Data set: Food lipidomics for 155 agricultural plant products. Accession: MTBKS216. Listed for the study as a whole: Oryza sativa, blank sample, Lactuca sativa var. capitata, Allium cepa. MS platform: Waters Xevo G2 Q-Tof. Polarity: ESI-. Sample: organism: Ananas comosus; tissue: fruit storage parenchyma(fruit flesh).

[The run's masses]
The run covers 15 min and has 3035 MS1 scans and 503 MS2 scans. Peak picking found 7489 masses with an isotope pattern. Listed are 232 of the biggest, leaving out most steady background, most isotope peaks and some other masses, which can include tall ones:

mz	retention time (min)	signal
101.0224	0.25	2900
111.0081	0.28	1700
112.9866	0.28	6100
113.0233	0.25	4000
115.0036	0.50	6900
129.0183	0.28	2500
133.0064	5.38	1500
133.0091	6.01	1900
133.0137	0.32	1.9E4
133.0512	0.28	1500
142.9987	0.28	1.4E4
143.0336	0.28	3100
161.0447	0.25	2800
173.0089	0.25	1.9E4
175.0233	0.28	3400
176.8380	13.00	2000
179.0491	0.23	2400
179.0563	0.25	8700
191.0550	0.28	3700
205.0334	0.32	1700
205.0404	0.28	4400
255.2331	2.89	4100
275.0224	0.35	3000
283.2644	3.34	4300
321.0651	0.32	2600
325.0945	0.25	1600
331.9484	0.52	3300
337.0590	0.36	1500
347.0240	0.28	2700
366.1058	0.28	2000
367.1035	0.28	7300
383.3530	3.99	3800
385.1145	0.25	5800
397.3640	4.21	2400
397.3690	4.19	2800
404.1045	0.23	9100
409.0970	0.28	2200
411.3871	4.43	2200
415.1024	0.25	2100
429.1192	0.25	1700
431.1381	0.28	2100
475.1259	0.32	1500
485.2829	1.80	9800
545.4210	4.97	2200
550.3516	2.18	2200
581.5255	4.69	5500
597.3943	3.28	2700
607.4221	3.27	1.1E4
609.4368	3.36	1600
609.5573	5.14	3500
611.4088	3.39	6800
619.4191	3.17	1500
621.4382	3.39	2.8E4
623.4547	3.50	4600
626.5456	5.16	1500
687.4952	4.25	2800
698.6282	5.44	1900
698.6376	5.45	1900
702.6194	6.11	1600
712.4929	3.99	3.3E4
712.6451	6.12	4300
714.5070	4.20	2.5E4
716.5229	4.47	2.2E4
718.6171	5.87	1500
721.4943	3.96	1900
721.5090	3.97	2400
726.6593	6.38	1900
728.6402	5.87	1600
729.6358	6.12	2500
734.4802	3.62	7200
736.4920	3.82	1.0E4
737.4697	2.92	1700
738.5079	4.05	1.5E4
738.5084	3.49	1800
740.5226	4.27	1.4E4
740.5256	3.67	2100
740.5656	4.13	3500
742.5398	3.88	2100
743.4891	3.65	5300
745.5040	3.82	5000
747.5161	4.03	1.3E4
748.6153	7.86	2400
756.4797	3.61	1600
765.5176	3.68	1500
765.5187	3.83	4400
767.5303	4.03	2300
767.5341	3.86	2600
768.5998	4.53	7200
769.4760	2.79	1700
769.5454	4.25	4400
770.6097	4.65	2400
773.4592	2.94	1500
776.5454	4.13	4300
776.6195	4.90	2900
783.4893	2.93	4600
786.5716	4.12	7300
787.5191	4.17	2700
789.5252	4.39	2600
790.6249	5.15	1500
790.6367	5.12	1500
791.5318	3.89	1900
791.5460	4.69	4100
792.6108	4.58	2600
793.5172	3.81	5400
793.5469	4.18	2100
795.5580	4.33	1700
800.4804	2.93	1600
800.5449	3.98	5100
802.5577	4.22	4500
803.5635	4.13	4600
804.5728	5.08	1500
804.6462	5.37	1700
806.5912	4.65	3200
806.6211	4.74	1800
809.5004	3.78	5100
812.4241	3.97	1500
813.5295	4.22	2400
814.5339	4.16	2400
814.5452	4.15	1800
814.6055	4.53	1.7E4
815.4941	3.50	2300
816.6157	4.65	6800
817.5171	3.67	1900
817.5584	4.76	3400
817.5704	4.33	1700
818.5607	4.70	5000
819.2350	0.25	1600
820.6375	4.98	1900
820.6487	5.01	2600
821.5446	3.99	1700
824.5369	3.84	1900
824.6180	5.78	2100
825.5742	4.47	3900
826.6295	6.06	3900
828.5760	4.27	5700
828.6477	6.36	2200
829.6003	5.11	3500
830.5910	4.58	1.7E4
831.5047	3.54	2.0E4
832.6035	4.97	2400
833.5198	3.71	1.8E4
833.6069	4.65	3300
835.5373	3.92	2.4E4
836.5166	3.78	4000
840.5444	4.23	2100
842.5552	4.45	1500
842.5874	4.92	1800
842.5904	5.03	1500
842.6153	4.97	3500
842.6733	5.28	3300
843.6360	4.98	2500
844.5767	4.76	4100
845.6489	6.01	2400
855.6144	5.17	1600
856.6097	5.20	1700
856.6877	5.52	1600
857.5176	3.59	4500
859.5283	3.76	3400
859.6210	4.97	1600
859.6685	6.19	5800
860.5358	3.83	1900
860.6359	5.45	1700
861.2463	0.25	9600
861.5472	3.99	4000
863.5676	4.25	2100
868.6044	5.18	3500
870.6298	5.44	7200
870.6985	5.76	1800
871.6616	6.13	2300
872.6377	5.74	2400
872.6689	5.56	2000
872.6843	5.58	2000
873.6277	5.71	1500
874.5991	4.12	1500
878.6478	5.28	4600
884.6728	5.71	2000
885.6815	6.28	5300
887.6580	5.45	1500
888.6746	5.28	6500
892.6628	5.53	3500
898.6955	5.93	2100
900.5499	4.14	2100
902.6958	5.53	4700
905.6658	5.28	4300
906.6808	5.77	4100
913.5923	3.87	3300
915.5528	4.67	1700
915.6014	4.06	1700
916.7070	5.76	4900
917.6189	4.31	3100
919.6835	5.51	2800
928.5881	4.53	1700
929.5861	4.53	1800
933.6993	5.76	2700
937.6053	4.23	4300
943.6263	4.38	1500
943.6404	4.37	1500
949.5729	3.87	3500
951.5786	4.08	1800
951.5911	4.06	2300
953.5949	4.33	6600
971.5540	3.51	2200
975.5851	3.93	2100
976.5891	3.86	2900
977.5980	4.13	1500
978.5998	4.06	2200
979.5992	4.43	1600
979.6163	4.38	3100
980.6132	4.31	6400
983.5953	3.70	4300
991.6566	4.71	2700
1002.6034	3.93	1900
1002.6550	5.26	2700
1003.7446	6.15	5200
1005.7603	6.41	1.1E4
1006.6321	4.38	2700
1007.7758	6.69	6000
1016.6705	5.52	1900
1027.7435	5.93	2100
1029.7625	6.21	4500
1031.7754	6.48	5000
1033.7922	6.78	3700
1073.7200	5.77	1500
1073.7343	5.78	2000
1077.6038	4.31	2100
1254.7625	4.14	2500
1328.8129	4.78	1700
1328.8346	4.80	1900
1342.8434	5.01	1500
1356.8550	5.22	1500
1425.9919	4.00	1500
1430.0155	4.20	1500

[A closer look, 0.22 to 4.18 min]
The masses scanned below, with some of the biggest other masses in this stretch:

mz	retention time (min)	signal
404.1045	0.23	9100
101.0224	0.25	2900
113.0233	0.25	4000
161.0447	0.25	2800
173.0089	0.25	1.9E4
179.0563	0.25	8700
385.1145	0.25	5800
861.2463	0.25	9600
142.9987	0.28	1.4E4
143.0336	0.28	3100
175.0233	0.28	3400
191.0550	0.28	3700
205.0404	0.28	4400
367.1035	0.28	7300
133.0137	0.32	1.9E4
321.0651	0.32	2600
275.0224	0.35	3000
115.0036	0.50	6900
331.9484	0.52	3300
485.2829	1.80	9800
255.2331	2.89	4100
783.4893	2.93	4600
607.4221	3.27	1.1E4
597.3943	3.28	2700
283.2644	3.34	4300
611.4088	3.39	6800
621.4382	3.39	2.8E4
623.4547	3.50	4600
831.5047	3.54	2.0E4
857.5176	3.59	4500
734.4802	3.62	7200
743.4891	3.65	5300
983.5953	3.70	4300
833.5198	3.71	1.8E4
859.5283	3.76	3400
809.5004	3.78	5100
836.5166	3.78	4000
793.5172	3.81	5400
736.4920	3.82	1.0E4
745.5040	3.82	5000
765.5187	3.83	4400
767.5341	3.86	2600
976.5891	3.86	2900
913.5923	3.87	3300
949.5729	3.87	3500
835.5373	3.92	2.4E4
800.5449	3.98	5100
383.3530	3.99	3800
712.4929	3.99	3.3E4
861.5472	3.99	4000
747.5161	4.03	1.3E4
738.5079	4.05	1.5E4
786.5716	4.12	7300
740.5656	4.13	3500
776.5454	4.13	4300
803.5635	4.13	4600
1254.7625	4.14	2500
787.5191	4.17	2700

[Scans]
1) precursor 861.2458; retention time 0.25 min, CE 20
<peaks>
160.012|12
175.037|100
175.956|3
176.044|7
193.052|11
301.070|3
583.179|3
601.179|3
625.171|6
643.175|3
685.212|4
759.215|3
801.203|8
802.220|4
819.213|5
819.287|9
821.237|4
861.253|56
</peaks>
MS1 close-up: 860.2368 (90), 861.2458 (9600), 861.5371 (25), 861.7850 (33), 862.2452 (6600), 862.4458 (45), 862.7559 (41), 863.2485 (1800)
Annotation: Ion formula C40H45O21-; adduct and structure open. A better scan would help confirm this. Much of the strong signal is not assigned to this ion.

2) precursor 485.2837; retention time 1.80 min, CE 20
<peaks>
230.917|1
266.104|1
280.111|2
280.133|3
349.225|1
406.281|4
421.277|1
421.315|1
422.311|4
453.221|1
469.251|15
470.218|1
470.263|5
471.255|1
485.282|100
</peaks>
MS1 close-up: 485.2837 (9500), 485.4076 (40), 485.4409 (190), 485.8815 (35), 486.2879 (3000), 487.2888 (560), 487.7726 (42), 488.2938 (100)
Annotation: Tentatively CC(C)(C)c1cc2c(c(C(C)(C)C)c1)OP(=O)(O)Oc1c(cc(C(C)(C)C)cc1C(C)(C)C)C2 (C29H43O4P, [M-H]-). A better scan would help confirm this.
Assigned peaks: 485.282 C29H42O4P- precursor | 469.251 C28H38O4P- (loss of CH4)
Ranked candidates for C29H43O4P [M-H]-: CC(C)(C)c1cc2c(c(C(C)(C)C)c1)OP(=O)(O)Oc1c(cc(C(C)(C)C)cc1C(C)(C)C)C2 (58%) | something else (42%)

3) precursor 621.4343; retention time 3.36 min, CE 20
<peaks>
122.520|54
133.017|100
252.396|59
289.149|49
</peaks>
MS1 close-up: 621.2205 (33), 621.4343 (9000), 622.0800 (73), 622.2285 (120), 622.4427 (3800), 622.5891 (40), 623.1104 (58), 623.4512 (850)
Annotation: Tentative composition C36H61O8-. A better scan would help confirm this. Much of the strong signal is not assigned to this ion.

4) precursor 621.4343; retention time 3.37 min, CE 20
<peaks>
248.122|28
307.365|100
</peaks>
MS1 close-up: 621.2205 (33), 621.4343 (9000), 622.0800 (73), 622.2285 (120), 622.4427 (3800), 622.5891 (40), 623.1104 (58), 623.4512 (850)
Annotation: Tentative composition C36H61O8-. A better scan would help confirm this. Much of the strong signal is not assigned to this ion.

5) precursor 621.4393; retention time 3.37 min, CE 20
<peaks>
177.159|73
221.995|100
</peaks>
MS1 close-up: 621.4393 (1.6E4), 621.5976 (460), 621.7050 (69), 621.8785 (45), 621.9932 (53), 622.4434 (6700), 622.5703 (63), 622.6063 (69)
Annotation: Tentative composition C36H61O8-. A better scan would help confirm this.

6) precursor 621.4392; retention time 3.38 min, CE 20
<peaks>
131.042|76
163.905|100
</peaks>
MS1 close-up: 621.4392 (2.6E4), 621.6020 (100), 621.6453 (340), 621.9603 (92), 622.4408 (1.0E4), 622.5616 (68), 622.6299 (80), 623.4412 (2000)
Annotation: Tentative composition C36H61O8-. A better scan would help confirm this. Much of the strong signal is not assigned to this ion.

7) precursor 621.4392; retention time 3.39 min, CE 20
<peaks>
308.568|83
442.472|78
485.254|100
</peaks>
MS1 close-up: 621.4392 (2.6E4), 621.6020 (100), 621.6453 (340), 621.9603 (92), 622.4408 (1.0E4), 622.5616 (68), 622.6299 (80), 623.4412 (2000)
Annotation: Tentative composition C36H61O8-. A better scan would help confirm this. Much of the strong signal is not assigned to this ion.

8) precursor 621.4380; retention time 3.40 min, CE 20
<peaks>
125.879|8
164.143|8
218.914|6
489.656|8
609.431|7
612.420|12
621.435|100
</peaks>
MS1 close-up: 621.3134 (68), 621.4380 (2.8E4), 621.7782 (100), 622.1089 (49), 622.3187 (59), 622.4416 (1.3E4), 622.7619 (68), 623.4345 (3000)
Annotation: Tentative composition C36H61O8-. A better scan would help confirm this.

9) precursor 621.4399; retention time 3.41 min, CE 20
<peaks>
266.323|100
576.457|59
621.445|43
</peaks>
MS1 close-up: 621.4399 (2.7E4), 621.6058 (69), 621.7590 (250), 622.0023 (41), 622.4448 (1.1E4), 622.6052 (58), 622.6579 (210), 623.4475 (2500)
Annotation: Ion formula C36H61O8-; adduct and structure open. A better scan would help confirm this. Much of the strong signal is not assigned to this ion.

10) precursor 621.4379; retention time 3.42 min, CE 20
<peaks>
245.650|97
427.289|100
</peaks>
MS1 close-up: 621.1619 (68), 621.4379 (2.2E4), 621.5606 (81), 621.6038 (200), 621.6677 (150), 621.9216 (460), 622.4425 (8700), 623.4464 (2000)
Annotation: Tentative composition C36H61O8-. A better scan would help confirm this. Much of the strong signal is not assigned to this ion.

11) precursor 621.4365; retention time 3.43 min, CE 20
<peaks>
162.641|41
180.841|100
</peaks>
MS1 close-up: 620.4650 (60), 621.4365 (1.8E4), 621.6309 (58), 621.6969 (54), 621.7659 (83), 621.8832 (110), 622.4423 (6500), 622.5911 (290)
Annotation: Tentative composition C36H61O8-. A better scan would help confirm this. Much of the strong signal is not assigned to this ion.

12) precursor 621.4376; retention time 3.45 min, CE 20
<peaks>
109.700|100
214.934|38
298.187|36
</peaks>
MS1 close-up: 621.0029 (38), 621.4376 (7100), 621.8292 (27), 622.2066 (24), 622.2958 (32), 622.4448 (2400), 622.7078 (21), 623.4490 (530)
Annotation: Tentative composition C36H61O8-. A better scan would help confirm this. Much of the strong signal is not assigned to this ion.

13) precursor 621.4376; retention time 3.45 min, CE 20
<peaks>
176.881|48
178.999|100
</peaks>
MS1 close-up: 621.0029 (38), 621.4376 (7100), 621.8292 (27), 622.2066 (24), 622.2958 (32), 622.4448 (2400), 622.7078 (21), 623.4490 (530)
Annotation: Tentative composition C36H61O8-. A better scan would help confirm this.

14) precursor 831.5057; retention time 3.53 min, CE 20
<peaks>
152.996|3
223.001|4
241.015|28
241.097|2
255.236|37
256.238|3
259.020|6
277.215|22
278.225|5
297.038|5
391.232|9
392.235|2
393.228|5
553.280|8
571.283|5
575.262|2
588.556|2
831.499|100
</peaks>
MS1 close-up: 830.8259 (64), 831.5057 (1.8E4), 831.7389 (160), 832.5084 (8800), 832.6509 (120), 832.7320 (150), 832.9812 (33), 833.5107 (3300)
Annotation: Ion formula C43H76O13P-; adduct and structure open. Likely class: Glycerophospholipids.
Assigned peaks: 831.499 C43H76O13P- precursor | 575.262 C27H44O11P- | 571.283 C25H48O12P- | 553.280 C25H46O11P- | 393.228 C22H33O6- | 277.215 C18H29O2- | 241.097 C12H18O3P- | 223.001 C6H8O7P- | 152.996 C3H6O5P-

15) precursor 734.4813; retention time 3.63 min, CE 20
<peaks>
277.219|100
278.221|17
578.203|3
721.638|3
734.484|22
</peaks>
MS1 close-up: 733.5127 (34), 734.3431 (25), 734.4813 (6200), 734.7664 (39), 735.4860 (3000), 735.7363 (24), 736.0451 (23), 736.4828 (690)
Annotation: Probably PE 36:6, C41H70NO8P, as [M-H]-.
Assigned peaks: 734.484 C41H69NO8P- precursor | 277.219 C18H29O2-

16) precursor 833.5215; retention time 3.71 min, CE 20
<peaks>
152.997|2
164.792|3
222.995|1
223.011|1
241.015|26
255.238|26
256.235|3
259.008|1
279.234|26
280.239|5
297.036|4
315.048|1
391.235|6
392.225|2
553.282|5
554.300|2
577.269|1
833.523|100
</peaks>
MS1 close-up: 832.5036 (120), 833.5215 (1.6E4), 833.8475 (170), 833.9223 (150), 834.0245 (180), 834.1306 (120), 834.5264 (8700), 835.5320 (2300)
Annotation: Ion formula C43H78O13P-; adduct and structure open. Likely class: Glycerophospholipids.
Assigned peaks: 833.523 C43H78O13P- precursor | 391.235 C19H35O8- | 279.234 C18H31O2- | 259.008 C9H7O9- | 223.011 C6H7O9- | 152.997 C3H6O5P-

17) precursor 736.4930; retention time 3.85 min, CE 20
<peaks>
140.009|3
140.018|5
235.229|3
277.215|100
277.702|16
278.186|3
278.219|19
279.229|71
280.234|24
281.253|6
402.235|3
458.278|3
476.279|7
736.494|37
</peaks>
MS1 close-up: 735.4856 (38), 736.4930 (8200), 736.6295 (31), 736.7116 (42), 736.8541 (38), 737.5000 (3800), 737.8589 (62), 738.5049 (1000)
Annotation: Tentatively the lipid PE 36:5 (C41H72NO8P, [M-H]-).
Assigned peaks: 736.494 C41H71NO8P- precursor | 476.279 C23H43NO7P- | 277.215 C18H29O2-

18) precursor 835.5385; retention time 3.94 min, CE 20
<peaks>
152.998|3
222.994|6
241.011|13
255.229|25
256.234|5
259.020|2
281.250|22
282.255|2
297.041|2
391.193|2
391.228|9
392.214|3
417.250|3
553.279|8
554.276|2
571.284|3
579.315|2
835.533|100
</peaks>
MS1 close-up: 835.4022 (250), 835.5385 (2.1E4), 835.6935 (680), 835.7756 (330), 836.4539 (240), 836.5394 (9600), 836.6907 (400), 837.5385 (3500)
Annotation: Ion formula C43H80O13P-; adduct and structure open. Likely class: Glycerophospholipids.
Assigned peaks: 835.533 C43H80O13P- precursor | 579.315 C24H52O13P- | 571.284 C25H48O12P- | 553.279 C25H46O11P- | 417.250 C21H37O8- | 281.250 C18H33O2- | 241.011 C6H10O8P-

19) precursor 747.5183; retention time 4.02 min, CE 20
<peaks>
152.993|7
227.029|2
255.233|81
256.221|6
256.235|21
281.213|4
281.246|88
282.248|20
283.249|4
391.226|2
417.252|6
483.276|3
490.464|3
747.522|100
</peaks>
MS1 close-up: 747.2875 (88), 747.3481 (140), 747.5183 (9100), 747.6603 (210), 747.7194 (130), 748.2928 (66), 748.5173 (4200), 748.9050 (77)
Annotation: Tentative composition C40H76O10P-.
Assigned peaks: 747.522 C40H76O10P- precursor | 281.246 C18H33O2- | 281.213 C17H29O3- | 255.233 C16H31O2-

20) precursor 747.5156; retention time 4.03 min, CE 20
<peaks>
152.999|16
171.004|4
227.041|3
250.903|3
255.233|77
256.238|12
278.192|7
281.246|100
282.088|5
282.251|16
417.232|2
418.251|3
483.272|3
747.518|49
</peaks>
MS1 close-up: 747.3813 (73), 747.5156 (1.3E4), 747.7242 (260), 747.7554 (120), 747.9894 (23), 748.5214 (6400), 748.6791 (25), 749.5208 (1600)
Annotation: Tentative composition C40H76O10P-.
Assigned peaks: 747.518 C40H76O10P- precursor | 281.246 C18H33O2- | 255.233 C16H31O2-

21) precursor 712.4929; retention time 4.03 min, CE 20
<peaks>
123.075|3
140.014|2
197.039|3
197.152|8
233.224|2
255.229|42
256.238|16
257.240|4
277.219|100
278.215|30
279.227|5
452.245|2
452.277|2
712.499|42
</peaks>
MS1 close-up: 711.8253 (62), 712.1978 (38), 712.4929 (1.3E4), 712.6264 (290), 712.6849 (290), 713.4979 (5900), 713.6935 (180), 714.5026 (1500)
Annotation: Ion C39H71NO8P-, likely [M-H]- of C39H72NO8P; structure open. Likely class: Glycerophospholipids.
Assigned peaks: 712.499 C39H71NO8P- precursor | 278.215 C17H28NO2- | 277.219 C18H29O2-
Ranked candidates for C39H72NO8P [M-H]-: CCC=CCC=CCC=CCCCCCCCC(=O)OCC(O)COP(=O)(O)OCCNC(=O)CCCCCCCCCCCCCCC (10%) | something else (90%)

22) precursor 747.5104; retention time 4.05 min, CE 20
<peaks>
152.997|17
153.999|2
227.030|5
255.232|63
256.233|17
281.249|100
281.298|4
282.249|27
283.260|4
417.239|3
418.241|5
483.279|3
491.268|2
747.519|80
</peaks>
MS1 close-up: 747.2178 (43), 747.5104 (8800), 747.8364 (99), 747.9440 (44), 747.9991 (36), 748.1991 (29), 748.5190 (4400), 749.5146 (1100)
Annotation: Tentative composition C40H76O10P-.
Assigned peaks: 747.519 C40H76O10P- precursor | 281.249 C18H33O2- | 255.232 C16H31O2- | 152.997 C3H6O5P-

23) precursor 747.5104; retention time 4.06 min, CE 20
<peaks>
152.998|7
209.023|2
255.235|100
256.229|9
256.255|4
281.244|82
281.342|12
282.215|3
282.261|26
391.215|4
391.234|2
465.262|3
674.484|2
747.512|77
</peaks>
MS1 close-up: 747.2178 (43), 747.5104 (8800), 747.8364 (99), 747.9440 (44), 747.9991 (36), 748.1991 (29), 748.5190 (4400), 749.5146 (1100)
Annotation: Tentative composition C40H76O10P-.

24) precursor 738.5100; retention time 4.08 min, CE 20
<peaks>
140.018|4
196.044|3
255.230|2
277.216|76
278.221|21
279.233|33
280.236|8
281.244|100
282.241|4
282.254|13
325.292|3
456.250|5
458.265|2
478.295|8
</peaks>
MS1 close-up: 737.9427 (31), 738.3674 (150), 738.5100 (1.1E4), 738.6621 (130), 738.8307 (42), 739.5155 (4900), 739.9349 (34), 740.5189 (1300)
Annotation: Ion formula C41H73NO8P-; adduct and structure open. Likely class: Glycerophospholipids.
Assigned peaks: 478.295 C23H45NO7P- | 456.250 C23H39NO6P- | 279.233 C18H31O2- | 277.216 C18H29O2-

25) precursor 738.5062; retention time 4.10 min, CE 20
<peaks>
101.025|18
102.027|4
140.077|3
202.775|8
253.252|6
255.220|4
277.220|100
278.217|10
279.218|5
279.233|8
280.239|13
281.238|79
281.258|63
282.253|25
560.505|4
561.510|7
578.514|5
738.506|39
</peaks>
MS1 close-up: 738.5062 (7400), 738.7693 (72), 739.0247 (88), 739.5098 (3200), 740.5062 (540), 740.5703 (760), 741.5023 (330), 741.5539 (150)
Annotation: Ion C41H73NO8P-, likely [M-H]- of C41H74NO8P; structure open. Likely class: Glycerophospholipids.
Assigned peaks: 738.506 C41H73NO8P- precursor | 578.514 C36H68NO4- | 560.505 C36H66NO3- | 279.233 C18H31O2- | 279.218 C14H31O5- | 277.220 C18H29O2- | 253.252 C17H33O- | 101.025 C4H5O3-

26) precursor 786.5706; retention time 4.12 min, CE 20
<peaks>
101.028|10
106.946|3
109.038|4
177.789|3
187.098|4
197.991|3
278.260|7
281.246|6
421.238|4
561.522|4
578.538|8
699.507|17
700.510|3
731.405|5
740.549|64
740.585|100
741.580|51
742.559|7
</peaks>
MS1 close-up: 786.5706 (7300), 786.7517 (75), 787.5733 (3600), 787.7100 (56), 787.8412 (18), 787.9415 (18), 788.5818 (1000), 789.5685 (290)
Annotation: Tentative composition C43H80NO11-. A better scan would help confirm this.
Assigned peaks: 699.507 C39H71O10- (loss of C4H9NO) | 421.238 C27H33O4- | 281.246 C18H33O2- | 187.098 C9H15O4-

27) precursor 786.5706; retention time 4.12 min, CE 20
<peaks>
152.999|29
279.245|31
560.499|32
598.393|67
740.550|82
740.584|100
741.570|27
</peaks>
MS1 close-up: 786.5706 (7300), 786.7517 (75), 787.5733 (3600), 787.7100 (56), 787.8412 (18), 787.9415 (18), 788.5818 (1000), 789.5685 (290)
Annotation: Tentative composition C43H80NO11-. A better scan would help confirm this.
Assigned peaks: 598.393 C32H56NO9-

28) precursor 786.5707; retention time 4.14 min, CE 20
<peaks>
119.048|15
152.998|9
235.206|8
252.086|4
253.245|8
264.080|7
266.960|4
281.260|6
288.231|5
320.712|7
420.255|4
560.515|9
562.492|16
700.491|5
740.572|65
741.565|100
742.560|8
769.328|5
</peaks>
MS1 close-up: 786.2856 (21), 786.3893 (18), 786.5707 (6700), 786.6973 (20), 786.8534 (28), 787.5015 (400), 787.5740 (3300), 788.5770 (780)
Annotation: Tentative composition C43H80NO11-. Much of the strong signal is not assigned to this ion.

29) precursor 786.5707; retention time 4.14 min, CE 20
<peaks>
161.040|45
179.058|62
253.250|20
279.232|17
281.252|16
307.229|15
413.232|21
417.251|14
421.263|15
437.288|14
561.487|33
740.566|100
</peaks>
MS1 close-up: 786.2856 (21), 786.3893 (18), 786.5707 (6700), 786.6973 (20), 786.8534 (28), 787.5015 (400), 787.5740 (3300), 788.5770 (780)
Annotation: Tentative composition C43H80NO11-.
Assigned peaks: 740.566 C42H78NO9- (loss of CH2O2) | 561.487 C36H65O4- | 437.288 C25H41O6- | 417.251 C21H37O8- | 307.229 C19H31O3- | 281.252 C18H33O2- | 279.232 C18H31O2-

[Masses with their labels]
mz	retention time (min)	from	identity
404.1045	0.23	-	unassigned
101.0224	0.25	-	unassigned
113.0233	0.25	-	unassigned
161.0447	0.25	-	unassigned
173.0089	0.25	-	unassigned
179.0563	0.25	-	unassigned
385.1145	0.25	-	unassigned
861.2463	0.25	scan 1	probably C40H45O21- (the spectrum may be mixed)
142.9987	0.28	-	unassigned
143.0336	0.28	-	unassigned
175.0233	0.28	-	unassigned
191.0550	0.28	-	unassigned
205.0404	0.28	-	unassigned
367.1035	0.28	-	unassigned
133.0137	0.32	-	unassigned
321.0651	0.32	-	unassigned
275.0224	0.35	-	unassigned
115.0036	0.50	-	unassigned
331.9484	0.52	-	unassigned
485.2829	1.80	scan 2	tentatively CC(C)(C)c1cc2c(c(C(C)(C)C)c1)OP(=O)(O)Oc1c(cc(C(C)(C)C)cc1C(C)(C)C)C2, C29H43O4P [M-H]-, usually a lab contaminant
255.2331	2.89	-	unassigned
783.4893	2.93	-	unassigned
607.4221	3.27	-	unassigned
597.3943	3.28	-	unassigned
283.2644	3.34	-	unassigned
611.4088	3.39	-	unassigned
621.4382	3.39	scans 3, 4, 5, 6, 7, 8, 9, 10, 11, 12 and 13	tentatively C36H61O8- (the spectrum may be mixed)
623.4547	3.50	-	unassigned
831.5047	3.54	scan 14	C43H76O13P-
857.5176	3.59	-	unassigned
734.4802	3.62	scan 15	likely PE 36:6, C41H70NO8P [M-H]-
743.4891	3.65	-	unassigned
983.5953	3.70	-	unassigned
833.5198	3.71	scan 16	C43H78O13P-
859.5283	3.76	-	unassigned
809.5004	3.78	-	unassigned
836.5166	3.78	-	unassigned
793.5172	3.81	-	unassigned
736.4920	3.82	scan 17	tentatively PE 36:5, C41H72NO8P [M-H]-
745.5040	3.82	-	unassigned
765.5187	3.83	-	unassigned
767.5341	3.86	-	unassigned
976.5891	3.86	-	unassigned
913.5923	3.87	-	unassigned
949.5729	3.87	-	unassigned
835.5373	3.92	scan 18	C43H80O13P-
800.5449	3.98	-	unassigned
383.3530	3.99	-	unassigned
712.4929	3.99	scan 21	probably C39H72NO8P [M-H]-
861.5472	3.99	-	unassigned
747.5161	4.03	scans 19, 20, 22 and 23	tentatively C40H76O10P-
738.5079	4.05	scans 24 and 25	probably C41H74NO8P [M-H]-
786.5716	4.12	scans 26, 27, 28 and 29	tentatively C43H80NO11-, which with 740.5656, 776.5454 and 803.5635 fits [M+HCOO]- of C42H79NO9
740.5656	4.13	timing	probably [M-H]- of the molecule that gives 786.5716 (tentatively C42H79NO9)
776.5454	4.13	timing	probably [M+Cl]- of the molecule that gives 786.5716 (tentatively C42H79NO9)
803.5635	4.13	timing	probably [M+NO3]- of the molecule that gives 786.5716 (tentatively C42H79NO9)
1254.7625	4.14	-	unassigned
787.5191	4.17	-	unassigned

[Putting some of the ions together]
- At 4.12 min, 4 masses probably come from one molecule, C42H79NO9: 786.5716 [M+HCOO]-, 740.5656 [M-H]-, 776.5454 [M+Cl]- and 803.5635 [M+NO3]-.